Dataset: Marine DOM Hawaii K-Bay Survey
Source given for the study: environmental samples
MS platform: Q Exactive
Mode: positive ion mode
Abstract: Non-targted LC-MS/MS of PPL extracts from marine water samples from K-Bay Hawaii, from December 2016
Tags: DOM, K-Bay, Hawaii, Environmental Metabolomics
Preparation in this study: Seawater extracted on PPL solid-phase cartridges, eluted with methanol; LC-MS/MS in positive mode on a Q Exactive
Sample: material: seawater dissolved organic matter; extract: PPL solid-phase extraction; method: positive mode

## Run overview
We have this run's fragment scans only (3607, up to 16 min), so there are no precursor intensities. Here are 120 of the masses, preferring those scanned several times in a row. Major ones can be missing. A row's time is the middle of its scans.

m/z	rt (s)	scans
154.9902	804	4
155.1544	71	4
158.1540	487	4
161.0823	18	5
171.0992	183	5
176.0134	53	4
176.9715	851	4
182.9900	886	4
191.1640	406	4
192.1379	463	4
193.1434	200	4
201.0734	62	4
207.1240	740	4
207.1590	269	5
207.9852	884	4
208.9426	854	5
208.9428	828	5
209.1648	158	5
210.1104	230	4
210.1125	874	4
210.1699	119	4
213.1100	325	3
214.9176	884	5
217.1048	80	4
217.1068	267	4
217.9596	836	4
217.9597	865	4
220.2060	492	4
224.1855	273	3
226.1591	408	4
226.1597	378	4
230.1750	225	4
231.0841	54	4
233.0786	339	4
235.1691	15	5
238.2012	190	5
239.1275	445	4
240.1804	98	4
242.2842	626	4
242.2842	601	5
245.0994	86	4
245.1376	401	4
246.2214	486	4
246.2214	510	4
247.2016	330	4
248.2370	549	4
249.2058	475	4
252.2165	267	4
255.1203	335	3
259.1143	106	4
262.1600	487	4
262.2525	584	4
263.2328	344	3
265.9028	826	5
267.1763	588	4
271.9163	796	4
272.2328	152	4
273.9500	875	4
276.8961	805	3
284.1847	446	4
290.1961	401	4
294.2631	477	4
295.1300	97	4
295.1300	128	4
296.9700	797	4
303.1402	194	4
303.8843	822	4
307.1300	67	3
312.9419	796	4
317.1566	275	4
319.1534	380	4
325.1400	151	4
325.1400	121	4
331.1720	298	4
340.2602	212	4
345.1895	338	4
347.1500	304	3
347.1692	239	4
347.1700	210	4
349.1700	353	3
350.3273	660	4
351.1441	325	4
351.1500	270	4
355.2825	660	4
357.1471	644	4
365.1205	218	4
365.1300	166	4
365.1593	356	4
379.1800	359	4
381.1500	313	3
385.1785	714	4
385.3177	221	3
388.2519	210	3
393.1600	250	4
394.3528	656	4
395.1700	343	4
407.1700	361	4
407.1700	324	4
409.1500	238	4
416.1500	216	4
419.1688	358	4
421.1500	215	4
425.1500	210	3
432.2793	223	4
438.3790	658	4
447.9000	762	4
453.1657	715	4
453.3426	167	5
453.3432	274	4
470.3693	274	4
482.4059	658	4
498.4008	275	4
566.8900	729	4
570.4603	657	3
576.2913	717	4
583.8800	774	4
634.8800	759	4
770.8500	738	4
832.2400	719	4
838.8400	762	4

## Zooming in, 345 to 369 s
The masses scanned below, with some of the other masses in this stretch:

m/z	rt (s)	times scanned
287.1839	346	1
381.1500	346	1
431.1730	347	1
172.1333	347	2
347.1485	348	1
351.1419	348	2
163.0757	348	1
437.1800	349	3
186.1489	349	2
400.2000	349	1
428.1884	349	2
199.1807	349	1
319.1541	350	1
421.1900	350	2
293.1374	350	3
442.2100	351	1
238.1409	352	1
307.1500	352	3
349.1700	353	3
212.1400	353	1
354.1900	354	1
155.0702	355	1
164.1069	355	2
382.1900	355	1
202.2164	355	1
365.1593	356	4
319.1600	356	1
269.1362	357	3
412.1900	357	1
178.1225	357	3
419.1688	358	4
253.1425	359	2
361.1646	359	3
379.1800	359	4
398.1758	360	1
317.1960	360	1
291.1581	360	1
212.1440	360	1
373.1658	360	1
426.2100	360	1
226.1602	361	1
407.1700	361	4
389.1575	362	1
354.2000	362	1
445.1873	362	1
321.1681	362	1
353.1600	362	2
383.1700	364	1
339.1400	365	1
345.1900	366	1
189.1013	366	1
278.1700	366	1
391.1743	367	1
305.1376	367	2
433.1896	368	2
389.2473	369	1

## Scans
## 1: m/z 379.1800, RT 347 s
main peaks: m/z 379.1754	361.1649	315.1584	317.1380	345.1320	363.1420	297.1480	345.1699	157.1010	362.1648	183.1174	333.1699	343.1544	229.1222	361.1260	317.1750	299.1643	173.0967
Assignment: Probably not a sample metabolite as such: calcium adduct ion, CaC16H34NO4Cl+.

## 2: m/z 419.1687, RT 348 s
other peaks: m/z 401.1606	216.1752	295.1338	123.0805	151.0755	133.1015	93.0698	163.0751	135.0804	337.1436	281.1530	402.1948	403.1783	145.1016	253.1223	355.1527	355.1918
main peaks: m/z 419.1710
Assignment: Best ion formula, uncertain: C22H27O8+.
Fragment ions:
  m/z 93.0698 C7H9+
  m/z 123.0805 C8H11O+
  m/z 133.1015 C10H13+
  m/z 135.0804 C9H11O+
  m/z 145.1016 C11H13+
  m/z 151.0755 C9H11O2+
  m/z 163.0751 C10H11O2+
  m/z 253.1223 C17H17O2+
  m/z 281.1530 C19H21O2+
  m/z 295.1338 C19H19O3+
  m/z 337.1436 C21H21O4+
  m/z 355.1527 C21H23O5+
  m/z 401.1606 C22H25O7+
  m/z 419.1710 C22H27O8+ (precursor)

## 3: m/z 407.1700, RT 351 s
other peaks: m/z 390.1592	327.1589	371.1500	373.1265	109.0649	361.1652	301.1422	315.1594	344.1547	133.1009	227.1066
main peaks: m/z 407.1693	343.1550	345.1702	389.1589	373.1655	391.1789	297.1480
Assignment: Likely formula C21H26O8 ([M+H]+, ion C21H27O8+). This scan alone may not settle the call.
Fragment ions:
  m/z 109.0649 C7H9O+
  m/z 133.1009 C10H13+
  m/z 227.1066 C15H15O2+
  m/z 297.1480 C19H21O3+
  m/z 301.1422 C18H21O4+
  m/z 315.1594 C19H23O4+
  m/z 327.1589 C20H23O4+
  m/z 343.1550 C20H23O5+
  m/z 345.1702 C20H25O5+
  m/z 361.1652 C20H25O6+
  m/z 371.1500 C21H23O6+
  m/z 373.1265 C20H21O7+
  m/z 389.1589 C21H25O7+
  m/z 407.1693 C21H27O8+ (precursor)

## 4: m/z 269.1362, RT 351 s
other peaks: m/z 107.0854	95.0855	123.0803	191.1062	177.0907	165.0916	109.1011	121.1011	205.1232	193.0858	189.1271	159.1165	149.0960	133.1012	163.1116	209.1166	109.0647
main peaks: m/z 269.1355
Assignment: Losses from the precursor: C2H4O2 to 209.1166. Formula candidates: C14H21O5+ 0.78. Under C14H21O5+: peaks explained: 209.1166 C12H17O3+, 205.1232 C13H17O2+, 193.0858 C11H13O3+, 191.1062 C12H15O2+, 189.1271 C13H17O+, 177.0907 C11H13O2+, 165.0916 C10H13O2+, 163.1116 C11H15O+, 159.1165 C12H15+, 149.0960 C10H13O+, 133.1012 C10H13+, 123.0803 C8H11O+, 121.1011 C9H13+, 109.1011 C8H13+, 109.0647 C7H9O+, 107.0854 C8H11+, 95.0855 C7H11+. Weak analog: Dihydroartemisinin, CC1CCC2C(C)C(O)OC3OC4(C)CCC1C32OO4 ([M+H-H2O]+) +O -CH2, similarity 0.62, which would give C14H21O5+.

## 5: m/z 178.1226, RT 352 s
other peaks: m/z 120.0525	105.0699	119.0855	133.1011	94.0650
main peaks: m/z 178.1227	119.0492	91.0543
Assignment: The ion is C11H16NO+.
Fragment ions:
  m/z 91.0543 C7H7+
  m/z 94.0650 C6H8N+
  m/z 105.0699 C8H9+
  m/z 119.0492 C8H7O+
  m/z 119.0855 C9H11+
  m/z 133.1011 C10H13+
  m/z 178.1227 C11H16NO+ (precursor)

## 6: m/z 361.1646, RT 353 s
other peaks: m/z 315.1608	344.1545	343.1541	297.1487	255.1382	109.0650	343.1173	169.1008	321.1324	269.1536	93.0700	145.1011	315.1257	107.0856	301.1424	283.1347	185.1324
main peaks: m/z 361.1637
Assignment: Likely formula C20H24O6 ([M+H]+, ion C20H25O6+).
Fragment ions:
  m/z 93.0700 C7H9+
  m/z 107.0856 C8H11+
  m/z 109.0650 C7H9O+
  m/z 145.1011 C11H13+
  m/z 169.1008 C13H13+
  m/z 185.1324 C14H17+
  m/z 255.1382 C17H19O2+
  m/z 269.1536 C18H21O2+
  m/z 283.1347 C18H19O3+
  m/z 297.1487 C19H21O3+
  m/z 301.1424 C18H21O4+
  m/z 315.1608 C19H23O4+
  m/z 321.1324 C17H21O6+
  m/z 343.1541 C20H23O5+
  m/z 361.1637 C20H25O6+ (precursor)

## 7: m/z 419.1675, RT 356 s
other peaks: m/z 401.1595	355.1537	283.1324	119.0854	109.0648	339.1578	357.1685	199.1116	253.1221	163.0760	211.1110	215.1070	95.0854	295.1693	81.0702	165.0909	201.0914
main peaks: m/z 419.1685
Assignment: Best ion formula, uncertain: C22H27O8+. This scan alone may not settle the call.
Fragment ions:
  m/z 81.0702 C6H9+
  m/z 95.0854 C7H11+
  m/z 109.0648 C7H9O+
  m/z 119.0854 C9H11+
  m/z 163.0760 C10H11O2+
  m/z 165.0909 C10H13O2+
  m/z 199.1116 C14H15O+
  m/z 201.0914 C13H13O2+
  m/z 211.1110 C15H15O+
  m/z 215.1070 C14H15O2+
  m/z 253.1221 C17H17O2+
  m/z 283.1324 C18H19O3+
  m/z 295.1693 C20H23O2+
  m/z 339.1578 C21H23O4+
  m/z 355.1537 C21H23O5+
  m/z 357.1685 C21H25O5+
  m/z 401.1595 C22H25O7+
  m/z 419.1685 C22H27O8+ (precursor)

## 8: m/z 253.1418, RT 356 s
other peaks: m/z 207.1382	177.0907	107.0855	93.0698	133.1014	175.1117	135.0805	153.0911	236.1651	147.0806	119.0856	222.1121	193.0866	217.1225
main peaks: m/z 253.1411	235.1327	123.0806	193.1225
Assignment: Losses from the precursor: H2O to 235.1327. Small ions: 133.1014 C10H13+, 119.0856 C9H11+, 107.0855 C8H11+, 93.0698 C7H9+.

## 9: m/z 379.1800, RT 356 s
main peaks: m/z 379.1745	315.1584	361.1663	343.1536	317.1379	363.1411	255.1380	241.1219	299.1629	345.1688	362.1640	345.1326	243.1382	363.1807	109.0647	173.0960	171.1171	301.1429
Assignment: Probably not a sample metabolite as such: calcium adduct ion, CaC16H34NO4Cl+.

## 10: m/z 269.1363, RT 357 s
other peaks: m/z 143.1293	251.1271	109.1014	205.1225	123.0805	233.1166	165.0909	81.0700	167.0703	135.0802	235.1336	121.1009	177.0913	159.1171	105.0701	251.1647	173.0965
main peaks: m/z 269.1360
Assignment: Losses from the precursor: H2O to 251.1271, 2 H2O to 233.1166. Small ions: 159.1171 C12H15+, 121.1009 C9H13+, 109.1014 C8H13+, 105.0701 C8H9+, 81.0700 C6H9+.

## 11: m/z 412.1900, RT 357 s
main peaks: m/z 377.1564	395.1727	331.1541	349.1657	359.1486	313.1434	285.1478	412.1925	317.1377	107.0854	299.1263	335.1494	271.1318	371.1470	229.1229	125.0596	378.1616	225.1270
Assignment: Small ions: 107.0854 C8H11+.

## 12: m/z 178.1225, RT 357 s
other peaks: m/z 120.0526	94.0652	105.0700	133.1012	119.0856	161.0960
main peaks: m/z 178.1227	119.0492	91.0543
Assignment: The ion is C11H16NO+.
Fragment ions:
  m/z 91.0543 C7H7+
  m/z 94.0652 C6H8N+
  m/z 105.0700 C8H9+
  m/z 119.0492 C8H7O+
  m/z 119.0856 C9H11+
  m/z 133.1012 C10H13+
  m/z 161.0960 C11H13O+
  m/z 178.1227 C11H16NO+ (precursor)

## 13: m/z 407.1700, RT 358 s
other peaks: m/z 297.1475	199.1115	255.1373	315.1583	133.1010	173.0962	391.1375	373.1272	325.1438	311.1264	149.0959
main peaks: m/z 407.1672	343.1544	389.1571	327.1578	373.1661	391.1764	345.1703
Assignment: Likely formula C21H26O8 ([M+H]+, ion C21H27O8+).
Fragment ions:
  m/z 133.1010 C10H13+
  m/z 149.0959 C10H13O+
  m/z 173.0962 C12H13O+
  m/z 199.1115 C14H15O+
  m/z 255.1373 C17H19O2+
  m/z 297.1475 C19H21O3+
  m/z 311.1264 C19H19O4+
  m/z 315.1583 C19H23O4+
  m/z 325.1438 C20H21O4+
  m/z 327.1578 C20H23O4+
  m/z 343.1544 C20H23O5+
  m/z 345.1703 C20H25O5+
  m/z 373.1272 C20H21O7+
  m/z 389.1571 C21H25O7+
  m/z 391.1375 C20H23O8+
  m/z 407.1672 C21H27O8+ (precursor)

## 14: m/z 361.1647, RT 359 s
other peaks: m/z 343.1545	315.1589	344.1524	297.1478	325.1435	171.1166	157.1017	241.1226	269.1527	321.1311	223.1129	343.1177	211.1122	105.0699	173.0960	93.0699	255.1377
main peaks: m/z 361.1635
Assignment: Likely Triptolide, CC(C)C12OC1C1OC13C1(C)CCC4=C(COC4=O)C1CC1OC13C2O or a close isomer (C20H24O6, [M+H]+).
Fragment ions:
  m/z 93.0699 C7H9+
  m/z 105.0699 C8H9+
  m/z 157.1017 C12H13+
  m/z 171.1166 C13H15+
  m/z 173.0960 C12H13O+
  m/z 211.1122 C15H15O+
  m/z 223.1129 C16H15O+
  m/z 241.1226 C16H17O2+
  m/z 255.1377 C17H19O2+
  m/z 269.1527 C18H21O2+
  m/z 297.1478 C19H21O3+
  m/z 315.1589 C19H23O4+
  m/z 325.1435 C20H21O4+
  m/z 343.1545 C20H23O5+
  m/z 361.1635 C20H25O6+ (precursor)
Possible structures for C20H24O6 [M+H]+ (probability):
  Triptolide, CC(C)C12OC1C1OC13C1(C)CCC4=C(COC4=O)C1CC1OC13C2O 38%
  other 62%

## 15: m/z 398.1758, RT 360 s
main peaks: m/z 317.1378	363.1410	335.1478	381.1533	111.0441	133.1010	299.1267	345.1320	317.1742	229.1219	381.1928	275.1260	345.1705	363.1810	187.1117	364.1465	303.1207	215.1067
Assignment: Losses from the precursor: H2O + NH3 to 363.1410. Small ions: 133.1010 C10H13+.

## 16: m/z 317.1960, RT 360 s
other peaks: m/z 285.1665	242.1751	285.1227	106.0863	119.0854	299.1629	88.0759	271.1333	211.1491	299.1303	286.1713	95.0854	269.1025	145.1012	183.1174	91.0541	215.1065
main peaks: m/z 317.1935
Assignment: Small ions: 106.0863 C4H12NO2+, 95.0854 C7H11+, 91.0541 C7H7+, 88.0759 C4H10NO+.

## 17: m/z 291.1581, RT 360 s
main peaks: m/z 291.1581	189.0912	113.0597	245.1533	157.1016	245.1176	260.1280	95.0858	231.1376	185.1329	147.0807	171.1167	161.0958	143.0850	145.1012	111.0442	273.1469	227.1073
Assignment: The ion is C17H23O4+.
Fragment ions:
  m/z 95.0858 C7H11+
  m/z 111.0442 C6H7O2+
  m/z 113.0597 C6H9O2+
  m/z 143.0850 C11H11+
  m/z 145.1012 C11H13+
  m/z 147.0807 C10H11O+
  m/z 157.1016 C12H13+
  m/z 161.0958 C11H13O+
  m/z 171.1167 C13H15+
  m/z 185.1329 C14H17+
  m/z 189.0912 C12H13O2+
  m/z 227.1073 C15H15O2+
  m/z 231.1376 C15H19O2+
  m/z 245.1176 C15H17O3+
  m/z 245.1533 C16H21O2+
  m/z 273.1469 C17H21O3+
  m/z 291.1581 C17H23O4+ (precursor)

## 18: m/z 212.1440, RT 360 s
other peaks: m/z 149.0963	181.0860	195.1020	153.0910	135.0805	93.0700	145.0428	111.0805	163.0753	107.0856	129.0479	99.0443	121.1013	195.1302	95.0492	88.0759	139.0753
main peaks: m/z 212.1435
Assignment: Small ions: 107.0856 C8H11+, 93.0700 C7H9+.

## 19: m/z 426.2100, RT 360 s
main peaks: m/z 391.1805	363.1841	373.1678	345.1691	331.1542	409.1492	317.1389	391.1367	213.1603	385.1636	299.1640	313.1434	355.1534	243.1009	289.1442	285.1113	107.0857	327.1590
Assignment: Likely formula C21H28O8 ([M+NH4]+, ion C21H32NO8+). This scan alone may not settle the call.
Fragment ions:
  m/z 107.0857 C8H11+
  m/z 289.1442 C17H21O4+
  m/z 299.1640 C19H23O3+
  m/z 313.1434 C19H21O4+
  m/z 317.1389 C18H21O5+
  m/z 327.1590 C20H23O4+
  m/z 331.1542 C19H23O5+
  m/z 345.1691 C20H25O5+
  m/z 355.1534 C21H23O5+

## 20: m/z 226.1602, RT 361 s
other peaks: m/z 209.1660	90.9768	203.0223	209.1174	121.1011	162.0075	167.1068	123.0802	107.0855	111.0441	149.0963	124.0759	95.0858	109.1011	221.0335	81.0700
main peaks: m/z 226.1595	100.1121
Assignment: Small ions: 121.1011 C9H13+, 107.0855 C8H11+, 95.0858 C7H11+, 81.0700 C6H9+.

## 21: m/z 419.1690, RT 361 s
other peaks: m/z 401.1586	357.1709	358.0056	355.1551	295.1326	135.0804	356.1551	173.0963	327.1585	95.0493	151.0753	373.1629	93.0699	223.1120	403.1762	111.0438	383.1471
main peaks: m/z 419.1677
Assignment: Best ion formula, uncertain: C22H27O8+. This scan alone may not settle the call.
Fragment ions:
  m/z 93.0699 C7H9+
  m/z 95.0493 C6H7O+
  m/z 111.0438 C6H7O2+
  m/z 135.0804 C9H11O+
  m/z 151.0753 C9H11O2+
  m/z 173.0963 C12H13O+
  m/z 223.1120 C16H15O+
  m/z 295.1326 C19H19O3+
  m/z 327.1585 C20H23O4+
  m/z 355.1551 C21H23O5+
  m/z 357.1709 C21H25O5+
  m/z 373.1629 C21H25O6+
  m/z 383.1471 C22H23O6+
  m/z 401.1586 C22H25O7+
  m/z 419.1677 C22H27O8+ (precursor)

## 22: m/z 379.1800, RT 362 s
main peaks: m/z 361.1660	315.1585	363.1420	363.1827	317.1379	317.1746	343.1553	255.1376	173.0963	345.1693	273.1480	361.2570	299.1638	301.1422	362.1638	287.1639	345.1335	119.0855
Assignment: Probably not a sample metabolite as such: calcium adduct ion, CaC16H34NO4Cl+.

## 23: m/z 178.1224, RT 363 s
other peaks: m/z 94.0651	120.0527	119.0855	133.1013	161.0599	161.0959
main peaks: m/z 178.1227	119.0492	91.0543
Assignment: The ion is C11H16NO+.
Fragment ions:
  m/z 91.0543 C7H7+
  m/z 94.0651 C6H8N+
  m/z 119.0492 C8H7O+
  m/z 119.0855 C9H11+
  m/z 133.1013 C10H13+
  m/z 161.0959 C11H13O+
  m/z 178.1227 C11H16NO+ (precursor)

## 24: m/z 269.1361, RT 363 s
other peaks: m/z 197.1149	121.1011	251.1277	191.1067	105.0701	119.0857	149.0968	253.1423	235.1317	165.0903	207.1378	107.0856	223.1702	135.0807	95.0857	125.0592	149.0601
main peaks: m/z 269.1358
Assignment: Small ions: 119.0857 C9H11+, 107.0856 C8H11+, 105.0701 C8H9+, 95.0857 C7H11+.

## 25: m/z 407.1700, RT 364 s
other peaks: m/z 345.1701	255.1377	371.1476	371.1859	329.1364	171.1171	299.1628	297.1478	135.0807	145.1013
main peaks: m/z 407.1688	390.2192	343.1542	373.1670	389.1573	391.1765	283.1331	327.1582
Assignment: Best ion formula, uncertain: C21H27O8+.
Fragment ions:
  m/z 135.0807 C9H11O+
  m/z 145.1013 C11H13+
  m/z 171.1171 C13H15+
  m/z 255.1377 C17H19O2+
  m/z 283.1331 C18H19O3+
  m/z 297.1478 C19H21O3+
  m/z 299.1628 C19H23O3+
  m/z 327.1582 C20H23O4+
  m/z 329.1364 C19H21O5+
  m/z 343.1542 C20H23O5+
  m/z 345.1701 C20H25O5+
  m/z 371.1476 C21H23O6+
  m/z 389.1573 C21H25O7+
  m/z 407.1688 C21H27O8+ (precursor)

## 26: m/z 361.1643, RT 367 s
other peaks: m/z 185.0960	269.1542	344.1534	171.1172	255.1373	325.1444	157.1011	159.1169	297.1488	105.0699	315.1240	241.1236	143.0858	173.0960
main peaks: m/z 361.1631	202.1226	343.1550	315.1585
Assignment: Likely formula C20H24O6 ([M+H]+, ion C20H25O6+).
Fragment ions:
  m/z 105.0699 C8H9+
  m/z 143.0858 C11H11+
  m/z 157.1011 C12H13+
  m/z 159.1169 C12H15+
  m/z 171.1172 C13H15+
  m/z 173.0960 C12H13O+
  m/z 185.0960 C13H13O+
  m/z 241.1236 C16H17O2+
  m/z 255.1373 C17H19O2+
  m/z 269.1542 C18H21O2+
  m/z 297.1488 C19H21O3+
  m/z 315.1240 C18H19O5+
  m/z 315.1585 C19H23O4+
  m/z 325.1444 C20H21O4+
  m/z 343.1550 C20H23O5+
  m/z 361.1631 C20H25O6+ (precursor)

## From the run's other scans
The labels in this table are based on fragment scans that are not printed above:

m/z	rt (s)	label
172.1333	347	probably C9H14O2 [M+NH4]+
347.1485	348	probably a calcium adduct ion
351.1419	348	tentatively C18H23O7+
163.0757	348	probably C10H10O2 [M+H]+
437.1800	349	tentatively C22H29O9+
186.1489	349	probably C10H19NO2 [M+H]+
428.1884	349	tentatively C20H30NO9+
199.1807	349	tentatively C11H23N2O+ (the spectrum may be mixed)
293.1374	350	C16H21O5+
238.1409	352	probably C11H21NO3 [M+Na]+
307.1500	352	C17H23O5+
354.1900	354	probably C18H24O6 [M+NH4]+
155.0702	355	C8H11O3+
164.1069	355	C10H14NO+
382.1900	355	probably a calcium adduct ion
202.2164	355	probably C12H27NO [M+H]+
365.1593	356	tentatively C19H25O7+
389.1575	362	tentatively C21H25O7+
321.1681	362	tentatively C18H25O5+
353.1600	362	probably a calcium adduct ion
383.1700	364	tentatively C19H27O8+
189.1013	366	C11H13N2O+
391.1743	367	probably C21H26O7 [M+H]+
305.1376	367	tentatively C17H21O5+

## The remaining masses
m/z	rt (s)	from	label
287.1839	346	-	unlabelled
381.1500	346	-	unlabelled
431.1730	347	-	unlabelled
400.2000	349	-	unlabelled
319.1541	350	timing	probably [M+H-H2O]+ of the molecule that gives 354.1900 (C18H24O6)
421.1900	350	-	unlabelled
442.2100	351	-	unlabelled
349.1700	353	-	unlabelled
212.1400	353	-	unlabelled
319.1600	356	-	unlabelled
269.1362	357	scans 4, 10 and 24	unlabelled
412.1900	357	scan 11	unlabelled
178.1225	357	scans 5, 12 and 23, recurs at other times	C11H16NO+ (perhaps background, or a peak's tail)
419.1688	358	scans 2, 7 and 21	tentatively C22H27O8+
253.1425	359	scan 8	unlabelled
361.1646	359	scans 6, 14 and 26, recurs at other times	likely Triptolide or an isomer, C20H24O6 [M+H]+ (perhaps background, or a peak's tail)
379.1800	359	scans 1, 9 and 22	probably a calcium adduct ion
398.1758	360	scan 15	unlabelled
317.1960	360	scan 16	unlabelled
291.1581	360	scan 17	C17H23O4+
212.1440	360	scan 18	unlabelled
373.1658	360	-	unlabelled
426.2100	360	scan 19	probably C21H28O8 [M+NH4]+
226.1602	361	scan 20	unlabelled
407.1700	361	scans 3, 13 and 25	probably C21H26O8 [M+H]+
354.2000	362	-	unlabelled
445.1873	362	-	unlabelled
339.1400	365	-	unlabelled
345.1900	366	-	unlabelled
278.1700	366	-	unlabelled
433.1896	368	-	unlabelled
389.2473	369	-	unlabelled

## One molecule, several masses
- At 354 s, 2 masses probably come from one molecule, C18H24O6: 354.1900 [M+NH4]+ and 319.1541 [M+H-H2O]+.